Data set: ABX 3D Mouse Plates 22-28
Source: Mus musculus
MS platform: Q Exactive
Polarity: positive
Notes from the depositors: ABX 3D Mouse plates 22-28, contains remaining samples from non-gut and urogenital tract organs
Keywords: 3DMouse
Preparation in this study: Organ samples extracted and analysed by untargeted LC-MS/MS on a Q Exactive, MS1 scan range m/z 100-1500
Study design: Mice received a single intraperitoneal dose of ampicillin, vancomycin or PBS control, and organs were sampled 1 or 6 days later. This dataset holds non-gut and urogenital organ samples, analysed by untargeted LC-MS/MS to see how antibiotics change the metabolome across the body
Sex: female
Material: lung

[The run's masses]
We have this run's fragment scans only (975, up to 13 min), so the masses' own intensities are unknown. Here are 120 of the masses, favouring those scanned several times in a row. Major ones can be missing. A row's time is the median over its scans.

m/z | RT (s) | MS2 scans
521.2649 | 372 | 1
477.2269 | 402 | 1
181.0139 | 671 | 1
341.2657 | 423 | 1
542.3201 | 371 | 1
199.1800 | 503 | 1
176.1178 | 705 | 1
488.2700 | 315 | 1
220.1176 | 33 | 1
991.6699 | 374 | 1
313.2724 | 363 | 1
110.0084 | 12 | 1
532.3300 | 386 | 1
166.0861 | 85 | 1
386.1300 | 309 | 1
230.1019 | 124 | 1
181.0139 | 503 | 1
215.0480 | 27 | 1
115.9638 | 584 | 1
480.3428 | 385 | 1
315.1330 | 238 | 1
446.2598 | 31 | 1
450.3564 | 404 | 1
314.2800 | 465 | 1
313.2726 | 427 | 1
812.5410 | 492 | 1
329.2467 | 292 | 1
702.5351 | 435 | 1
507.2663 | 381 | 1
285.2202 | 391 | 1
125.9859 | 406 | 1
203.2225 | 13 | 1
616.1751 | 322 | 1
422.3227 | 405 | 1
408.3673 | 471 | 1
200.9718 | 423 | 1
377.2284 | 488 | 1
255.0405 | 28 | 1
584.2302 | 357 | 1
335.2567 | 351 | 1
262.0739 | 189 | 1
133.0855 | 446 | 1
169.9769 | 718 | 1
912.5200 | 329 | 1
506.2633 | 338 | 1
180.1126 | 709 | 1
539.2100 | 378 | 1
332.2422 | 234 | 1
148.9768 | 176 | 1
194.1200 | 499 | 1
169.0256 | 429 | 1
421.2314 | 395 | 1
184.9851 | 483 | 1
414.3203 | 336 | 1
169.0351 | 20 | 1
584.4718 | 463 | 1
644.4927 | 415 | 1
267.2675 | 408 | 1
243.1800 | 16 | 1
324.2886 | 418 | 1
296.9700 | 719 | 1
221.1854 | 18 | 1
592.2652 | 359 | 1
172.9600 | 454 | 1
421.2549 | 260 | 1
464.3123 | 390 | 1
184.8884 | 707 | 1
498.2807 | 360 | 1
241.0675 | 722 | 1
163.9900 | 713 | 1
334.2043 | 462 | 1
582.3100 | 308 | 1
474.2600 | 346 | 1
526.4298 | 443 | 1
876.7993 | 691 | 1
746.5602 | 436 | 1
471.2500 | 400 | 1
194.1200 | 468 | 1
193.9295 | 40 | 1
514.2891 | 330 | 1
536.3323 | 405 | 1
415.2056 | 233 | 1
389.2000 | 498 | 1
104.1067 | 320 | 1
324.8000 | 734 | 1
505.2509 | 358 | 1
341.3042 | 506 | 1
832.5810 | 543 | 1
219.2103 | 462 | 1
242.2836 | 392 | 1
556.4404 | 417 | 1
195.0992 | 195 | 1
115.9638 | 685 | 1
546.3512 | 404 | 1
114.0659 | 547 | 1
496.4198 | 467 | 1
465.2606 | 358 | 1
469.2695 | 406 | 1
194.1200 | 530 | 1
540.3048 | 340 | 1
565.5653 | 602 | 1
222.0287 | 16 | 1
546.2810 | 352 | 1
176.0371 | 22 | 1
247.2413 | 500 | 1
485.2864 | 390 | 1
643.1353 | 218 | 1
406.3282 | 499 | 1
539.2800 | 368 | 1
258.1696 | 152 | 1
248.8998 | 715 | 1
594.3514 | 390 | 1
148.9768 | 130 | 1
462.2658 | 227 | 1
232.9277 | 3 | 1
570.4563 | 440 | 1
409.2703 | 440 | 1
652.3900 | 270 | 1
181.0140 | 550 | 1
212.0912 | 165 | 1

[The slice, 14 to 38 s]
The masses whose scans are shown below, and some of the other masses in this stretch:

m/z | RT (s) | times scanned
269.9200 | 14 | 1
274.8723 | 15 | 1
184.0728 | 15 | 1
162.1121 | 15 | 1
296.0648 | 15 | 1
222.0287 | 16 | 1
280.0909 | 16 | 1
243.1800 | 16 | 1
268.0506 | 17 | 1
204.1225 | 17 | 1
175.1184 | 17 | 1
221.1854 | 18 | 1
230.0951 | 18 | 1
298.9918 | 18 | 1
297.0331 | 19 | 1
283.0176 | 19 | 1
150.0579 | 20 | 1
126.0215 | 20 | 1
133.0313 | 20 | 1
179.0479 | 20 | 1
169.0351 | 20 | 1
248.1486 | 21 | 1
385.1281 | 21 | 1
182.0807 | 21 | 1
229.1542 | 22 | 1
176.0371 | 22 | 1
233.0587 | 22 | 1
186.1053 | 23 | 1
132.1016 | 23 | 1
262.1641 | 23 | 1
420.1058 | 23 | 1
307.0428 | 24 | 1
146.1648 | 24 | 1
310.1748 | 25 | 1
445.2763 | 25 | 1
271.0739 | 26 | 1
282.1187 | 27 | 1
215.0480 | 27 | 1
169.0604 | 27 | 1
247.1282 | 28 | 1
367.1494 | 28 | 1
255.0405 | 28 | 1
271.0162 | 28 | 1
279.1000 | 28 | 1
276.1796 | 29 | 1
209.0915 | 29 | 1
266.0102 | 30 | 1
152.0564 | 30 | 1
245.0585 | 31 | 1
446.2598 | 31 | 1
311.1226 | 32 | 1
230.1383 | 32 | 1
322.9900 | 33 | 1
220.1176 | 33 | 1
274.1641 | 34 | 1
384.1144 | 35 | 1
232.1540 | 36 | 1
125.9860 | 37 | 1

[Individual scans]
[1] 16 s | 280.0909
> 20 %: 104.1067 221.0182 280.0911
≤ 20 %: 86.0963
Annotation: Glycero-3-phosphocholine, C[N+](C)(C)CCOP(=O)([O-])OCC(O)CO; C8H20NO6P, [M+Na]+. No standard was run. Class: Glycerophospholipids.
Peak formulas, by exact mass: m/z 280.0911 C8H20NNaO6P+ precursor; m/z 221.0182 C5H11NaO6P+ from *CCOP(=O)([O-])OCC(O)CO; m/z 104.1067 C5H14NO+ choline; m/z 86.0963 C5H12N+
Ranked candidates for C8H20NO6P [M+Na]+: Glycero-3-phosphocholine, C[N+](C)(C)CCOP(=O)([O-])OCC(O)CO (0.98); other (0.02)

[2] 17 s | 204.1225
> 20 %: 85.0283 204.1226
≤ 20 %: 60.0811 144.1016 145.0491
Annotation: Composition C9H18NO4+; not identified further.
Peak formulas, by exact mass: m/z 204.1226 C9H18NO4+ precursor; m/z 145.0491 C6H9O4+ (C3H9N lost); m/z 85.0283 C4H5O2+; m/z 60.0811 C3H10N+

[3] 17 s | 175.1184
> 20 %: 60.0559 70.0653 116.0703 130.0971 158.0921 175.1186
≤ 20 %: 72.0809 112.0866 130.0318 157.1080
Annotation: C6H14N4O2, seen as [M+H]+. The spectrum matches Arginine, N=C(N)NCCCC(N)C(=O)O (MSI level 2).
Peak formulas, by exact mass: m/z 175.1186 C6H15N4O2+ precursor; m/z 158.0921 C6H12N3O2+ (NH3 lost); m/z 157.1080 C6H13N4O+ (H2O lost); m/z 130.0971 C5H12N3O+ (CH3NO lost); m/z 116.0703 C5H10NO2+ from *CCCC(N)C(=O)O; m/z 112.0866 C5H10N3+ (CH5NO2 lost); m/z 72.0809 C4H10N+; m/z 70.0653 C4H8N+

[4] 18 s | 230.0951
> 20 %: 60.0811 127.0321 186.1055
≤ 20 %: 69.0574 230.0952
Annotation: [M+H]+, C9H15N3O2S, C[N+](C)(C)C(Cc1c[nH]c(=S)[nH]1)C(=O)[O-], Ergothioneine [level 2].
Peak formulas, by exact mass: m/z 230.0952 C9H16N3O2S+ precursor; m/z 186.1055 C8H16N3S+ (CO2 lost); m/z 127.0321 C5H7N2S+; m/z 60.0811 C3H10N+ protonated trimethylamine

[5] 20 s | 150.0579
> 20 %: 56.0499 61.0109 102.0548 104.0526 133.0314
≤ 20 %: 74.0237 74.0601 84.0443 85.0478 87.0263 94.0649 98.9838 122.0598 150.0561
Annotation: [M+H]+, C5H11NO2S, CSCCC(N)C(=O)O, Methionine [level 2].
Peak formulas, by exact mass: m/z 133.0314 C5H9O2S+ (NH3 lost); m/z 104.0526 C4H10NS+ (CH2O2 lost); m/z 102.0548 C4H8NO2+ (CH4S lost); m/z 87.0263 C4H7S+ (CH5NO2 lost); m/z 84.0443 C4H6NO+; m/z 74.0601 C3H8NO+ (C2H4OS lost); m/z 74.0237 C2H4NO2+ (C3H8S lost); m/z 61.0109 C2H5S+ (C3H7NO2 lost); m/z 56.0499 C3H6N+ (C2H6O2S lost)

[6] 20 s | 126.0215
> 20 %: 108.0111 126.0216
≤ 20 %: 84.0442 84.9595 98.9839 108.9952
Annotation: Taurine, NCCS(=O)(=O)O; C2H7NO3S, [M+H]+. No standard was run.
Peak formulas, by exact mass: m/z 126.0216 C2H8NO3S+ precursor; m/z 108.9952 C2H5O3S+ (NH3 lost); m/z 108.0111 C2H6NO2S+ (H2O lost)
Ranked candidates for C2H7NO3S [M+H]+: Taurine, NCCS(=O)(=O)O (0.94); other (0.06)

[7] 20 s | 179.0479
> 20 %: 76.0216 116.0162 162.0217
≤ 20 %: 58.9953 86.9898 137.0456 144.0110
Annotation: [M+H]+, C5H10N2O3S, NC(CS)C(O)=NCC(=O)O, Cys-gly [level 2].
Peak formulas, by exact mass: m/z 162.0217 C5H8NO3S+ (NH3 lost); m/z 144.0110 C5H6NO2S+ (H2O + NH3 lost); m/z 116.0162 C4H6NOS+ (CH5NO2 lost); m/z 86.9898 C3H3OS+ (C2H8N2O2 lost); m/z 76.0216 C2H6NS+; m/z 58.9953 C2H3S+

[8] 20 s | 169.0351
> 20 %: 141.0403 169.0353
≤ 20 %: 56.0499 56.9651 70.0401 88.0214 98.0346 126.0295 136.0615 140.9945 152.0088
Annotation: C5H4N4O3, seen as [M+H]+. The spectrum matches Uric acid, O=c1[nH]c(=O)c2[nH]c(=O)[nH]c2[nH]1 (MSI level 2).
Peak formulas, by exact mass: m/z 169.0353 C5H5N4O3+ precursor; m/z 141.0403 C4H5N4O2+ (CO lost); m/z 126.0295 C4H4N3O2+ (HNCO lost); m/z 98.0346 C3H4N3O+ (C2HNO2 lost)

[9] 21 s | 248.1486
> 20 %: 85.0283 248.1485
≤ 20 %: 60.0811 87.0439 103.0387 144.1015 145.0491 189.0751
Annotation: CAR 4:0;O, C11H21NO5, [M+H]+ (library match).
Peak formulas, by exact mass: m/z 248.1485 C11H22NO5+ precursor; m/z 189.0751 C8H13O5+ (C3H9N lost); m/z 144.1015 C7H14NO2+; m/z 103.0387 C4H7O3+; m/z 85.0283 C4H5O2+; m/z 60.0811 C3H10N+

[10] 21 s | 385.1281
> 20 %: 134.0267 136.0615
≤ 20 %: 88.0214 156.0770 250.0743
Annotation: Level 2: S-adenosylhomocysteine | C14H20N6O5S | [M+H]+ | Nc1ncnc2c1ncn2C1OC(CSCCC(N)C(=O)O)C(O)C1O.
Peak formulas, by exact mass: m/z 136.0615 C5H6N5+ protonated adenine; m/z 134.0267 C4H8NO2S+ from *SCCC(N)C(=O)O; m/z 88.0214 C3H6NS+

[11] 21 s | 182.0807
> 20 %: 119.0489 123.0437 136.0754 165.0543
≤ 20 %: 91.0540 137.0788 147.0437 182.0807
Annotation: Level 2: Tyrosine | C9H11NO3 | [M+H]+ | NC(Cc1ccc(O)cc1)C(=O)O.
Peak formulas, by exact mass: m/z 182.0807 C9H12NO3+ precursor; m/z 165.0543 C9H9O3+ (NH3 lost); m/z 147.0437 C9H7O2+ (H2O + NH3 lost); m/z 136.0754 C8H10NO+ (CH2O2 lost); m/z 123.0437 C7H7O2+ (C2H5NO lost); m/z 119.0489 C8H7O+ (CH5NO2 lost); m/z 91.0540 C7H7+ (C2H5NO3 lost)

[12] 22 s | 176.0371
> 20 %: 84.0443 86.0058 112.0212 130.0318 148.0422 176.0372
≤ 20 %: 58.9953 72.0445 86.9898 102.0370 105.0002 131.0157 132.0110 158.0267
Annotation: Composition C6H10NO3S+; not identified further.
Peak formulas, by exact mass: m/z 176.0372 C6H10NO3S+ precursor; m/z 158.0267 C6H8NO2S+ (H2O lost); m/z 148.0422 C5H10NO2S+ (CO lost); m/z 132.0110 C4H6NO2S+ (C2H4O lost); m/z 131.0157 C5H7O2S+ (CH3NO lost); m/z 130.0318 C5H8NOS+ (CH2O2 lost); m/z 112.0212 C5H6NS+ (CH2O2 + H2O lost); m/z 105.0002 C3H5O2S+ (C3H5NO lost); m/z 102.0370 C4H8NS+ (C2H2O3 lost); m/z 86.9898 C3H3OS+ (C3H7NO2 lost); m/z 86.0058 C3H4NS+ (C3H6O3 lost); m/z 84.0443 C4H6NO+ (C2H4O2S lost); m/z 72.0445 C3H6NO+; m/z 58.9953 C2H3S+

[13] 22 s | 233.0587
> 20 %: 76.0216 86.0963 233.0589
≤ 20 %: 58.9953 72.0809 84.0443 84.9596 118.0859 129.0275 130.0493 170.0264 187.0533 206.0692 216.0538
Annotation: Composition C8H13N2O4S+; not identified further.
Peak formulas, by exact mass: m/z 233.0589 C8H13N2O4S+ precursor; m/z 187.0533 C7H11N2O2S+ (CH2O2 lost); m/z 170.0264 C7H8NO2S+ (CH5NO2 lost); m/z 130.0493 C5H8NO3+; m/z 118.0859 C5H12NO2+; m/z 86.0963 C5H12N+; m/z 84.0443 C4H6NO+; m/z 76.0216 C2H6NS+; m/z 72.0809 C4H10N+; m/z 58.9953 C2H3S+

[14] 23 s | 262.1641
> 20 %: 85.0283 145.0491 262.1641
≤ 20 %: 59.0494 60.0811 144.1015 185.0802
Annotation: Fragments are those of a acylcarnitine. Mass fits CAR 5:0;O, C12H23NO5, as [M+H]+.
Peak formulas, by exact mass: m/z 262.1641 C12H24NO5+ precursor; m/z 145.0491 C6H9O4+; m/z 85.0283 C4H5O2+; m/z 60.0811 C3H10N+

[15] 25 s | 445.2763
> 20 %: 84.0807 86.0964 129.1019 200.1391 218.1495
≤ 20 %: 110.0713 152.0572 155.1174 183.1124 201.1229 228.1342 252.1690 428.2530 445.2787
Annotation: C19H37N6O6+; most likely C19H36N6O6 as [M+H]+. No structure assigned.
Peak formulas, by exact mass: m/z 445.2787 C19H37N6O6+ precursor; m/z 228.1342 C10H18N3O3+; m/z 218.1495 C9H20N3O3+; m/z 201.1229 C9H17N2O3+; m/z 200.1391 C9H18N3O2+; m/z 183.1124 C9H15N2O2+; m/z 155.1174 C8H15N2O+; m/z 152.0572 C5H6N5O+; m/z 129.1019 C6H13N2O+; m/z 110.0713 C5H8N3+; m/z 86.0964 C5H12N+; m/z 84.0807 C5H10N+

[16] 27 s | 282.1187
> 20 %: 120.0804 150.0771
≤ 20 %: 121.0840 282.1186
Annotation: Composition C11H16N5O4+; not identified further.
Peak formulas, by exact mass: m/z 282.1186 C11H16N5O4+ precursor; m/z 150.0771 C6H8N5+; m/z 120.0804 C8H10N+

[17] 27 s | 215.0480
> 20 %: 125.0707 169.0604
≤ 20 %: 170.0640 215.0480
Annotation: Ion formula probably C8H11N2O3S+.
Peak formulas, by exact mass: m/z 215.0480 C8H11N2O3S+ precursor; m/z 169.0604 C7H9N2O3+ (CH2S lost); m/z 125.0707 C6H9N2O+ (C2H2O2S lost)

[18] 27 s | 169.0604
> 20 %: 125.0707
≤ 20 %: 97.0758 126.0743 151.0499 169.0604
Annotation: Composition C7H9N2O3+; not identified further.
Peak formulas, by exact mass: m/z 169.0604 C7H9N2O3+ precursor; m/z 151.0499 C7H7N2O2+ (H2O lost); m/z 125.0707 C6H9N2O+ (CO2 lost); m/z 97.0758 C5H9N2+ (C2O3 lost)

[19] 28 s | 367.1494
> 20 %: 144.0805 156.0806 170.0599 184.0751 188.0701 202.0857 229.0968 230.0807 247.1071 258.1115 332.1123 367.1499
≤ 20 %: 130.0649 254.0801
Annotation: Level 4: C17H22N2O7 | [M+H]+.
Peak formulas, by exact mass: m/z 367.1499 C17H23N2O7+ precursor; m/z 332.1123 C17H18NO6+ (H2O + NH3 lost); m/z 258.1115 C15H16NO3+; m/z 254.0801 C15H12NO3+; m/z 247.1071 C13H15N2O3+; m/z 230.0807 C13H12NO3+; m/z 229.0968 C13H13N2O2+; m/z 202.0857 C12H12NO2+; m/z 188.0701 C11H10NO2+; m/z 184.0751 C12H10NO+; m/z 170.0599 C11H8NO+; m/z 156.0806 C11H10N+; m/z 144.0805 C10H10N+; m/z 130.0649 C9H8N+

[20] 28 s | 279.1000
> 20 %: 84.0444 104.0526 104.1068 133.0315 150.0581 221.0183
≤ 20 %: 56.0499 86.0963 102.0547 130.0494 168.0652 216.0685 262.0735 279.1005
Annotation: [M+H]+, C10H18N2O5S, CSCCC(NC(=O)CCC(N)C(=O)O)C(=O)O, gamma-Glutamylmethionine [level 2].
Peak formulas, by exact mass: m/z 279.1005 C10H19N2O5S+ precursor; m/z 262.0735 C10H16NO5S+ (NH3 lost); m/z 216.0685 C9H14NO3S+ (CH5NO2 lost); m/z 168.0652 C8H10NO3+; m/z 150.0581 C5H12NO2S+ from *NC(CCSC)C(=O)O; m/z 133.0315 C5H9O2S+ from *C(CCSC)C(=O)O; m/z 130.0494 C5H8NO3+ from *C(=O)CCC(N)C(=O)O; m/z 104.0526 C4H10NS+; m/z 102.0547 C4H8NO2+ from *CCC(N)C(=O)O; m/z 84.0444 C4H6NO+; m/z 56.0499 C3H6N+

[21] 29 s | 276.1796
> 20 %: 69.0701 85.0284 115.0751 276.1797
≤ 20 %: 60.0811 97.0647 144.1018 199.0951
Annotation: acylcarnitine; CAR 6:0;O; C13H25NO5; [M+H]+.
Peak formulas, by exact mass: m/z 276.1797 C13H26NO5+ precursor; m/z 199.0951 C10H15O4+; m/z 144.1018 C7H14NO2+; m/z 115.0751 C6H11O2+; m/z 97.0647 C6H9O+; m/z 85.0284 C4H5O2+; m/z 69.0701 C5H9+; m/z 60.0811 C3H10N+

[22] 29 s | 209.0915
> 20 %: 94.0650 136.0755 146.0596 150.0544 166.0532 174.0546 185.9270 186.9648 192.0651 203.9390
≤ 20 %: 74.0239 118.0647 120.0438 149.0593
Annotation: Kynurenine, Nc1ccccc1C(=O)CC(N)C(=O)O; C10H12N2O3, [M+H]+. No standard was run.
Peak formulas, by exact mass: m/z 192.0651 C10H10NO3+ (NH3 lost); m/z 174.0546 C10H8NO2+ (H2O + NH3 lost); m/z 150.0544 C8H8NO2+ (C2H5NO lost); m/z 149.0593 C9H9O2+ (CH4N2O lost); m/z 146.0596 C9H8NO+ (CH5NO2 lost); m/z 136.0755 C8H10NO+ from *CC(=O)c1ccccc1N; m/z 120.0438 C7H6NO+ from *C(=O)c1ccccc1N; m/z 118.0647 C8H8N+ (C2H5NO3 lost); m/z 94.0650 C6H8N+ from *c1ccccc1N; m/z 74.0239 C2H4NO2+
Ranked candidates for C10H12N2O3 [M+H]+: Kynurenine, Nc1ccccc1C(=O)CC(N)C(=O)O (0.94); other (0.06)

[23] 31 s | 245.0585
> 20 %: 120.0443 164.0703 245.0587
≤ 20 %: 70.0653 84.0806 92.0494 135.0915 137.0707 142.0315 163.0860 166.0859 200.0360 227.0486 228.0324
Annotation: C9H13N2O4S+; most likely C9H12N2O4S as [M+H]+. No structure assigned.
Peak formulas, by exact mass: m/z 245.0587 C9H13N2O4S+ precursor; m/z 228.0324 C9H10NO4S+ (NH3 lost); m/z 227.0486 C9H11N2O3S+ (H2O lost); m/z 166.0859 C9H12NO2+ (HNO2S lost); m/z 164.0703 C9H10NO2+ (H3NO2S lost); m/z 163.0860 C9H11N2O+ (H2O3S lost); m/z 142.0315 C6H8NOS+; m/z 137.0707 C7H9N2O+; m/z 135.0915 C8H11N2+; m/z 120.0443 C7H6NO+; m/z 92.0494 C6H6N+; m/z 84.0806 C5H10N+; m/z 70.0653 C4H8N+

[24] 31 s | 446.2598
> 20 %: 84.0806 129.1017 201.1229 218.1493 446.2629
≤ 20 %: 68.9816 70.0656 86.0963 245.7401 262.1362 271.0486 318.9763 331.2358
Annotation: C19H36N5O7+; most likely C19H35N5O7 as [M+H]+. No structure assigned. Class: Polypeptides.
Peak formulas, by exact mass: m/z 446.2629 C19H36N5O7+ precursor; m/z 218.1493 C9H20N3O3+; m/z 201.1229 C9H17N2O3+; m/z 129.1017 C6H13N2O+; m/z 86.0963 C5H12N+; m/z 84.0806 C5H10N+; m/z 70.0656 C4H8N+

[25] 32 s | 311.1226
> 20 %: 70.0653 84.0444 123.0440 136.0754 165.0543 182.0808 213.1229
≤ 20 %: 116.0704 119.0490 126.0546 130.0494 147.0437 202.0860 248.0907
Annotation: C14H18N2O6, seen as [M+H]+. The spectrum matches Glutamyltyrosine, NC(CCC(O)=NC(Cc1ccc(O)cc1)C(=O)O)C(=O)O (MSI level 2).
Peak formulas, by exact mass: m/z 248.0907 C13H14NO4+ (CH5NO2 lost); m/z 202.0860 C12H12NO2+; m/z 182.0808 C9H12NO3+; m/z 165.0543 C9H9O3+ from *C(Cc1ccc(O)cc1)C(=O)O; m/z 147.0437 C9H7O2+; m/z 136.0754 C8H10NO+ tyrosine immonium; m/z 130.0494 C5H8NO3+; m/z 123.0440 C7H7O2+; m/z 119.0490 C8H7O+; m/z 84.0444 C4H6NO+

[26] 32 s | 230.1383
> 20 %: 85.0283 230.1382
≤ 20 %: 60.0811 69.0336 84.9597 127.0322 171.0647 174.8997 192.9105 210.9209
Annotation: Level 3: CAR 4:1 | C11H19NO4 | [M+H]+.
Peak formulas, by exact mass: m/z 230.1382 C11H20NO4+ precursor; m/z 171.0647 C8H11O4+ (C3H9N lost); m/z 85.0283 C4H5O2+; m/z 69.0336 C4H5O+; m/z 60.0811 C3H10N+

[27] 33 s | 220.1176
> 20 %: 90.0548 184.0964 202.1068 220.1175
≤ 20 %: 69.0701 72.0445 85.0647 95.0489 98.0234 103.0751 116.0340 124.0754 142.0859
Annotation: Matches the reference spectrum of pantothenic acid. Formula C9H17NO5, ion [M+H]+, structure CC(C)(CO)C(O)C(=O)NCCC(=O)O.
Peak formulas, by exact mass: m/z 220.1175 C9H18NO5+ precursor; m/z 202.1068 C9H16NO4+ (H2O lost); m/z 184.0964 C9H14NO3+ (2 H2O lost); m/z 142.0859 C7H12NO2+ (C2H6O3 lost); m/z 124.0754 C7H10NO+; m/z 116.0340 C4H6NO3+ from *C(=O)NCCC(=O)O; m/z 103.0751 C5H11O2+ from *C(O)C(C)(C)CO; m/z 98.0234 C4H4NO2+; m/z 95.0489 C6H7O+; m/z 90.0548 C3H8NO2+; m/z 85.0647 C5H9O+; m/z 72.0445 C3H6NO+; m/z 69.0701 C5H9+

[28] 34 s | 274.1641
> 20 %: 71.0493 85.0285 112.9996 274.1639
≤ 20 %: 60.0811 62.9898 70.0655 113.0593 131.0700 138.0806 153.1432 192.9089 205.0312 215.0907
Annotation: Composition C13H24NO5+; not identified further.
Peak formulas, by exact mass: m/z 274.1639 C13H24NO5+ precursor; m/z 215.0907 C10H15O5+ (C3H9N lost); m/z 131.0700 C6H11O3+; m/z 113.0593 C6H9O2+; m/z 85.0285 C4H5O2+; m/z 71.0493 C4H7O+; m/z 60.0811 C3H10N+

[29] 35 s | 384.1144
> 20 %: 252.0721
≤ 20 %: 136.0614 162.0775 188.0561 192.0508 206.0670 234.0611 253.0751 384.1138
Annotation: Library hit: S-N6-succinyladenosine; C14H17N5O8; [M+H]+; O=C(O)CC(Nc1ncnc2c1ncn2C1OC(CO)C(O)C1O)C(=O)O.
Peak formulas, by exact mass: m/z 384.1138 C14H18N5O8+ precursor; m/z 252.0721 C9H10N5O4+ from *n1cnc2c(NC(CC(=O)O)C(=O)O)ncnc21; m/z 206.0670 C8H8N5O2+; m/z 188.0561 C8H6N5O+; m/z 162.0775 C7H8N5+; m/z 136.0614 C5H6N5+ protonated adenine

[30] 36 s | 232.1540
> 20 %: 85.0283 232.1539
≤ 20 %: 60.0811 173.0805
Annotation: [M+H]+ of CAR 4:0, C11H21NO4 (rule-based lipid annotation). Branching and the place of the chain on the backbone are not determined.
Peak formulas, by exact mass: m/z 232.1539 C11H22NO4+ precursor; m/z 173.0805 C8H13O4+ (C3H9N lost); m/z 85.0283 C4H5O2+; m/z 60.0811 C3H10N+

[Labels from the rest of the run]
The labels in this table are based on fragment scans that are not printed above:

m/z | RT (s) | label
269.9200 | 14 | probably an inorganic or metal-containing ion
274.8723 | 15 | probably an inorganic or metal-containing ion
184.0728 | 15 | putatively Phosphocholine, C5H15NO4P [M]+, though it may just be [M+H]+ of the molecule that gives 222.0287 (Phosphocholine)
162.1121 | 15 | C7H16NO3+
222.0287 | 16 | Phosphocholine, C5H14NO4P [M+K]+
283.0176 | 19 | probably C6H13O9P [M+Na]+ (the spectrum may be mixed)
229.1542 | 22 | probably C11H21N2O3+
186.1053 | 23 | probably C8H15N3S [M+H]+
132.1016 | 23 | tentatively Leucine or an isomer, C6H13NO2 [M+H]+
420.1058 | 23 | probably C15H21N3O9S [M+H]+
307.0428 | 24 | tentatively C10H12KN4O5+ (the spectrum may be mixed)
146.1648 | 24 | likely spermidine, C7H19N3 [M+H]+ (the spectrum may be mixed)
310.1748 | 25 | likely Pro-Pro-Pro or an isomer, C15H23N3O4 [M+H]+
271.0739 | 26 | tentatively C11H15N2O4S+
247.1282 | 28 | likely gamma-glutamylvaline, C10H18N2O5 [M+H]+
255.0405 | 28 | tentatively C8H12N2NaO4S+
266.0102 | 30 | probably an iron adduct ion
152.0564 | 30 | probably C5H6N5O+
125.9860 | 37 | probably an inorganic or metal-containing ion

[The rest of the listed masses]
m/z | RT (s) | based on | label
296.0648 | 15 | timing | probably [M+K]+ of the molecule that gives 280.0909 (Glycero-3-phosphocholine)
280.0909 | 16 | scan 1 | Glycero-3-phosphocholine, C8H20NO6P [M+Na]+
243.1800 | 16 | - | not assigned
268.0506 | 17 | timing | probably [M+K]+ of the molecule that gives 230.0951 (putatively Ergothioneine)
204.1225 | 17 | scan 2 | C9H18NO4+
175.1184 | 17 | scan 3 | putatively Arginine, C6H14N4O2 [M+H]+
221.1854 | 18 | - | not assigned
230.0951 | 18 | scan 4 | putatively Ergothioneine, C9H15N3O2S [M+H]+
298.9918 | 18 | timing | probably [M+K]+ of the molecule that gives 283.0176 (C6H13O9P)
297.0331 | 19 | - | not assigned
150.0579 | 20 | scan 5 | putatively Methionine, C5H11NO2S [M+H]+
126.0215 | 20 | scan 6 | Taurine, C2H7NO3S [M+H]+
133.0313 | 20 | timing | probably [M+H-NH3]+ of the molecule that gives 150.0579 (putatively Methionine)
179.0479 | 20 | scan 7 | putatively Cys-gly, C5H10N2O3S [M+H]+
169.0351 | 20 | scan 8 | putatively Uric acid, C5H4N4O3 [M+H]+
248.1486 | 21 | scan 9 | putatively CAR 4:0;O, C11H21NO5 [M+H]+
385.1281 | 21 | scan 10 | putatively S-adenosylhomocysteine, C14H20N6O5S [M+H]+
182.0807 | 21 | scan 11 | putatively Tyrosine, C9H11NO3 [M+H]+
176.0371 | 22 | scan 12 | C6H10NO3S+
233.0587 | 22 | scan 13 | C8H13N2O4S+
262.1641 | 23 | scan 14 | CAR 5:0;O, C12H23NO5 [M+H]+
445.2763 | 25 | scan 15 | probably C19H36N6O6 [M+H]+
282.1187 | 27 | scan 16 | C11H16N5O4+
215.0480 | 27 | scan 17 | tentatively C8H11N2O3S+
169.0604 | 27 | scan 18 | C7H9N2O3+
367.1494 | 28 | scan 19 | probably C17H22N2O7 [M+H]+
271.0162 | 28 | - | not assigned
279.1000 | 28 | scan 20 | putatively gamma-Glutamylmethionine, C10H18N2O5S [M+H]+
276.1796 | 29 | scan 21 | CAR 6:0;O, C13H25NO5 [M+H]+
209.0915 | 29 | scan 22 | Kynurenine, C10H12N2O3 [M+H]+
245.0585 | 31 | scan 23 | probably C9H12N2O4S [M+H]+
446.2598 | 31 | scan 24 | probably C19H35N5O7 [M+H]+
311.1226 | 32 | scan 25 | putatively Glutamyltyrosine, C14H18N2O6 [M+H]+
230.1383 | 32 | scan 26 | CAR 4:1, C11H19NO4 [M+H]+
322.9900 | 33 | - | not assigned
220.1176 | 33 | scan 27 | putatively pantothenic acid, C9H17NO5 [M+H]+
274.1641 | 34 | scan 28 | C13H24NO5+
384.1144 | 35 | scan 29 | putatively S-N6-succinyladenosine, C14H17N5O8 [M+H]+
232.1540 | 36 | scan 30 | CAR 4:0, C11H21NO4 [M+H]+

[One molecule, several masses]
- At 16 s, 2 masses probably come from one molecule, Glycero-3-phosphocholine (C8H20NO6P): 280.0909 [M+Na]+ and 296.0648 [M+K]+.
- At 18 s, 2 masses probably come from one molecule, putatively Ergothioneine (C9H15N3O2S): 230.0951 [M+H]+ and 268.0506 [M+K]+.
- At 19 s, 2 masses probably come from one molecule, C6H13O9P: 283.0176 [M+Na]+ and 298.9918 [M+K]+.
- At 20 s, 2 masses probably come from one molecule, putatively Methionine (C5H11NO2S): 150.0579 [M+H]+ and 133.0313 [M+H-NH3]+.